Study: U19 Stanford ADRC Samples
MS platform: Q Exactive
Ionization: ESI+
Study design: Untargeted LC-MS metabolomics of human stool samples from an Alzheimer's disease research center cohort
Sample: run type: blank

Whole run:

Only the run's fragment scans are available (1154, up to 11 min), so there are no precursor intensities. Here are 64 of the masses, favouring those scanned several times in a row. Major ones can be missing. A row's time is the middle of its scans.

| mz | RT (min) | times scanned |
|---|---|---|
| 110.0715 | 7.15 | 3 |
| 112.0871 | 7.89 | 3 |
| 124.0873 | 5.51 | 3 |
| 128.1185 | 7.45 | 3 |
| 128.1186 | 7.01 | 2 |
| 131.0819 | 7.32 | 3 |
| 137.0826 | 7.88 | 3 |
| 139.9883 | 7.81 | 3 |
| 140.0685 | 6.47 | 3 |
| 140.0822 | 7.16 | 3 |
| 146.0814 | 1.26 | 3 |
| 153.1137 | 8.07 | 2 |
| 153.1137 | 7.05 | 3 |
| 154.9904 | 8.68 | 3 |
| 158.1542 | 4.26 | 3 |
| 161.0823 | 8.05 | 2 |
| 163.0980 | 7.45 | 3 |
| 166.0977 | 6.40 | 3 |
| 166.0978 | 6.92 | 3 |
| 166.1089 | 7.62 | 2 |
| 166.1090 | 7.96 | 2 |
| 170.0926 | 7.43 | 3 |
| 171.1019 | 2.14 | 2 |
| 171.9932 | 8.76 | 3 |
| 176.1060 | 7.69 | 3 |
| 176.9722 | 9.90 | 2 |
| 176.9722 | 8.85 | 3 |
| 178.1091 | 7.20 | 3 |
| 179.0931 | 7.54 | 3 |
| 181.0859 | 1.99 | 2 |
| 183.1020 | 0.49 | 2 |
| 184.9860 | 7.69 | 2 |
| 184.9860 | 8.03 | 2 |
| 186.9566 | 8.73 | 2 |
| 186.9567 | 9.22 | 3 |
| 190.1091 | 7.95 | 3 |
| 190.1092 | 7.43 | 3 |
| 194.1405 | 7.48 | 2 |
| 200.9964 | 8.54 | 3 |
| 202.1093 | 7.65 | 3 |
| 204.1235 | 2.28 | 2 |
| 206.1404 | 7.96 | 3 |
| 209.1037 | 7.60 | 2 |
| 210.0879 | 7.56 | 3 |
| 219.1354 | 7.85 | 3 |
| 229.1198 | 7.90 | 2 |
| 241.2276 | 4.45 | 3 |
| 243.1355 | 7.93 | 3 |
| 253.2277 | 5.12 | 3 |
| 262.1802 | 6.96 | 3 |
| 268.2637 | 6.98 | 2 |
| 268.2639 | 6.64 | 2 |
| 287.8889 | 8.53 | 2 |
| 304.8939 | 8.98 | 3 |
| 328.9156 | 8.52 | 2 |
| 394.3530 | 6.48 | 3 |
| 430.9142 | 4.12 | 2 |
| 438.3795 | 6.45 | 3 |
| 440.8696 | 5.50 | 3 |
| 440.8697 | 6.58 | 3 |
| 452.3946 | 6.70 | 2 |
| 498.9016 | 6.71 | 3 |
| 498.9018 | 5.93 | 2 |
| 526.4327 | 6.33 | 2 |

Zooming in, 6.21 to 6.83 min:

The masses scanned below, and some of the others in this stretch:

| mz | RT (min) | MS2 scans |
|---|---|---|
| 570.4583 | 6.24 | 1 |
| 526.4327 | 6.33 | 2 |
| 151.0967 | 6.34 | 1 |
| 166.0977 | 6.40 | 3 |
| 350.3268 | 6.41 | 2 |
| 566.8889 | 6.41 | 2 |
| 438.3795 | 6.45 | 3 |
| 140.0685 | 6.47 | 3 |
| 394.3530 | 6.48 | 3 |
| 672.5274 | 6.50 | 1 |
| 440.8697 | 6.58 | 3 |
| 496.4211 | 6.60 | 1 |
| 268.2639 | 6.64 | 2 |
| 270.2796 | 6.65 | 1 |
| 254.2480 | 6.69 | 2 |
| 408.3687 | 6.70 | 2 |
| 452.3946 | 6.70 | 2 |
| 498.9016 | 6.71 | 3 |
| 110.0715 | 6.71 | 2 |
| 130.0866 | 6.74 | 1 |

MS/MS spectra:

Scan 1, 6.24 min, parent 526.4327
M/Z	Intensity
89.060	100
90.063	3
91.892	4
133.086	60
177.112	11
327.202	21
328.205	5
Ion C27H60NO8+, likely [M+NH4]+ of C27H56O8; structure open. Estimated probability 0.97. Likely class: Organooxygen compounds.
Chance of each structure for C27H56O8 [M+NH4]+:
  CCCCCCCCCCCCCOCCOCCOCCOCCOCCOCCOCCO: 19%
  CCCCCCCCCCCC(C)OCCOCCOCCOCCOCCOCCOCCO (in silico): 10%
  something else: 71%
Assigned peaks:
  327.202 = C14H31O8+

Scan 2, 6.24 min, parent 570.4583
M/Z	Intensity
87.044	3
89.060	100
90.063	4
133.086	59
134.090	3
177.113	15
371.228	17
Ion C29H64NO9+, likely [M+NH4]+ of C29H60O9; structure open. Estimated probability 0.96. Likely class: Organooxygen compounds.
Chance of each structure for C29H60O9 [M+NH4]+:
  CCCCCCCCCCCC(C)OCCOCCOCCOCCOCCOCCOCCOCCO: 26%
  CCCCCCCCCCCCCOCCOCCOCCOCCOCCOCCOCCOCCO: 14%
  CCCCCCCCCCC(CC)OCCOCCOCCOCCOCCOCCOCCOCCO (in silico): 4%
  CCCCCCC(CCCCCC)OCCOCCOCCOCCOCCOCCOCCOCCO (in silico): 3%
  something else: 53%
Assigned peaks:
  371.228 = C16H35O9+
  177.113 = C8H17O4+
  133.086 = C6H13O3+
  89.060 = C4H9O2+

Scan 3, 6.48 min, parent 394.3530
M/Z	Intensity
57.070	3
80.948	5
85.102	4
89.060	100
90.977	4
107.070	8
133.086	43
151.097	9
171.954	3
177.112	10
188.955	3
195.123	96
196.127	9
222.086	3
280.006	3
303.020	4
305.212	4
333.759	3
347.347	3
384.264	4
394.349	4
Ion C21H48NO5+, likely [M+NH4]+ of C21H44O5; structure open. Estimated probability 0.97. Likely class: Organooxygen compounds.
Chance of each structure for C21H44O5 [M+NH4]+:
  2-[2-[2-(2-tridecoxyethoxy)ethoxy]ethoxy]ethanol, CCCCCCCCCCCCCOCCOCCOCCOCCO: 13%
  2-[2-[2-(2-tridecan-7-yloxyethoxy)ethoxy]ethoxy]ethanol, CCCCCCC(CCCCCC)OCCOCCOCCOCCO: 6%
  CCCCCCCCCCCC(C)OCCOCCOCCOCCO (in silico): 4%
  something else: 77%
Assigned peaks:
  394.349 = C21H48NO5+ precursor
  195.123 = C8H19O5+
  151.097 = C6H15O4+
  107.070 = C4H11O3+
  85.102 = C6H13+

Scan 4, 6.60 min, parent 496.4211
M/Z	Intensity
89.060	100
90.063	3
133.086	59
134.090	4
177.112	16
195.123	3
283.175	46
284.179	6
Ion C26H58NO7+, likely [M+NH4]+ of C26H54O7; structure open. Estimated probability 0.92. Likely class: Organooxygen compounds.
Assigned peaks:
  283.175 = C12H27O7+

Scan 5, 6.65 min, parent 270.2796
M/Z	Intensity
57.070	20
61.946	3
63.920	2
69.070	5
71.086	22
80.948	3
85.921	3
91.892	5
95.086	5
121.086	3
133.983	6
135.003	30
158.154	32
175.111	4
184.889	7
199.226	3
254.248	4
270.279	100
Ion C17H36NO+, likely [M+H]+ of C17H35NO; structure open. Estimated probability 0.94.
Chance of each structure for C17H35NO [M+H]+:
  N-octylnonanamide, CCCCCCCCNC(=O)CCCCCCCC: 14%
  N,N-bis(2-ethylhexyl)formamide, CCCCC(CC)CN(C=O)CC(CC)CCCC: 12%
  N,N-dioctylformamide, CCCCCCCCN(C=O)CCCCCCCC: 4%
  7-methyl-N-octyloctanamide, CCCCCCCCNC(=O)CCCCCC(C)C: 4%
  something else: 66%
Assigned peaks:
  270.279 = C17H36NO+ precursor
  254.248 = C16H32NO+ (loss of CH4)
  158.154 = C9H20NO+
  95.086 = C7H11+
  71.086 = C5H11+
  69.070 = C5H9+
  57.070 = C4H9+

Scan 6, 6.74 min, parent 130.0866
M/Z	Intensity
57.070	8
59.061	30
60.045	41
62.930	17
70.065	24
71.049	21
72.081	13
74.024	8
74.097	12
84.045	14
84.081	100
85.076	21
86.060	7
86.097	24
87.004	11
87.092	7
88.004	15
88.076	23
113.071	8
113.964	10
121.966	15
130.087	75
Ion C6H12NO2+, likely [M+H]+ of C6H11NO2; structure open. Estimated probability 0.92.
Assigned peaks:
  130.087 = C6H12NO2+ precursor
  88.076 = C4H10NO+ (loss of C2H2O)
  86.097 = C5H12N+ (loss of CO2)
  86.060 = C4H8NO+ (loss of C2H4O)
  84.081 = C5H10N+ (loss of CH2O2)
  84.045 = C4H6NO+ (loss of C2H6O)
  74.097 = C4H12N+ (loss of C2O2)
  74.024 = C2H4NO2+ (loss of C4H8)
  72.081 = C4H10N+ (loss of C2H2O2)
  71.049 = C4H7O+ (loss of C2H5NO)
  70.065 = C4H8N+ (loss of C2H4O2)
  60.045 = C2H6NO+ (loss of C4H6O)
  57.070 = C4H9+ (loss of C2H3NO2)

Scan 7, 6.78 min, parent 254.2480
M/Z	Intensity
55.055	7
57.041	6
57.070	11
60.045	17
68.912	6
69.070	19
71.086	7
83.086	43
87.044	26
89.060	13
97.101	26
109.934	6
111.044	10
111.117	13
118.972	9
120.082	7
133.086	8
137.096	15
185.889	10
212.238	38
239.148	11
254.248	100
The ion is C16H32NO+. Estimated probability 1.00.
Chance of each structure:
  N-[(Z)-tetradec-9-enyl]acetamide, CCCCC=CCCCCCCCCNC(C)=O as [M+H]+: 17%
  N-(3-hydroxytetradecan-2-yl)acetamide, CCCCCCCCCCCC(O)C(C)NC(C)=O as [M+H-H2O]+: 11%
  something else: 72%
Assigned peaks:
  254.248 = C16H32NO+ precursor
  212.238 = C14H30N+ (loss of C2H2O)
  137.096 = C9H13O+
  111.117 = C8H15+
  97.101 = C7H13+
  83.086 = C6H11+
  71.086 = C5H11+
  69.070 = C5H9+
  60.045 = C2H6NO+
  57.070 = C4H9+
  55.055 = C4H7+

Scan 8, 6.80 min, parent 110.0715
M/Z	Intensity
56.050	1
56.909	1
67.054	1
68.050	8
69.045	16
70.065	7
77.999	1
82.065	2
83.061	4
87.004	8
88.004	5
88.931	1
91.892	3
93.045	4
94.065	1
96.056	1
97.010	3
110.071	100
The ion is C5H8N3+. Estimated probability 1.00.
Assigned peaks:
  110.071 = C5H8N3+ precursor
  96.056 = C4H6N3+ (loss of CH2)
  93.045 = C5H5N2+ (loss of NH3)
  83.061 = C4H7N2+ (loss of HCN)
  70.065 = C4H8N+ (loss of CN2)
  69.045 = C3H5N2+ (loss of C2H3N)
  68.050 = C4H6N+ (loss of CH2N2)
  56.050 = C3H6N+ (loss of C2H2N2)

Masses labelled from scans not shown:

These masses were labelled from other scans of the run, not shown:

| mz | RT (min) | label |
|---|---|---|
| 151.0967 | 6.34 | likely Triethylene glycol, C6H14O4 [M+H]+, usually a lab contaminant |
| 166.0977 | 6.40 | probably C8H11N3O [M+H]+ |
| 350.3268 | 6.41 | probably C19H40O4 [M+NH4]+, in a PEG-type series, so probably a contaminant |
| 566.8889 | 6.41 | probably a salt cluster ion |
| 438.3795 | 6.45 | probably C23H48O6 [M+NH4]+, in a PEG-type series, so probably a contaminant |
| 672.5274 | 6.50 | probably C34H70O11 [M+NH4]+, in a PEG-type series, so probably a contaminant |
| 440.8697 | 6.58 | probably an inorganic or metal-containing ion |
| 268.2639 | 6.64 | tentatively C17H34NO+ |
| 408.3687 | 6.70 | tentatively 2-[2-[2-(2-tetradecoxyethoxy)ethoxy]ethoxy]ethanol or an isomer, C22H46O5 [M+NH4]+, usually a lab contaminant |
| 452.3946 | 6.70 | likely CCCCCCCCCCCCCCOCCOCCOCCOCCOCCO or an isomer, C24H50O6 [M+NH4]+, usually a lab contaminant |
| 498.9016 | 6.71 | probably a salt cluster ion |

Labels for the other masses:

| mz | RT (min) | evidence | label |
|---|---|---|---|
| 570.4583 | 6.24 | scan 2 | probably C29H60O9 [M+NH4]+, in a PEG-type series, so probably a contaminant |
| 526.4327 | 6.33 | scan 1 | probably C27H56O8 [M+NH4]+, in a PEG-type series, so probably a contaminant |
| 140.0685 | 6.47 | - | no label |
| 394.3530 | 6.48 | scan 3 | probably C21H44O5 [M+NH4]+, in a PEG-type series, so probably a contaminant |
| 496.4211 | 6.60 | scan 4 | probably C26H54O7 [M+NH4]+, in a PEG-type series, so probably a contaminant |
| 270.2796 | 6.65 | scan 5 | probably C17H35NO [M+H]+ |
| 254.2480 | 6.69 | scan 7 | C16H32NO+ |
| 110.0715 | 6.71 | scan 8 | C5H8N3+ |
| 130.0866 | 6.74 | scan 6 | probably C6H11NO2 [M+H]+ |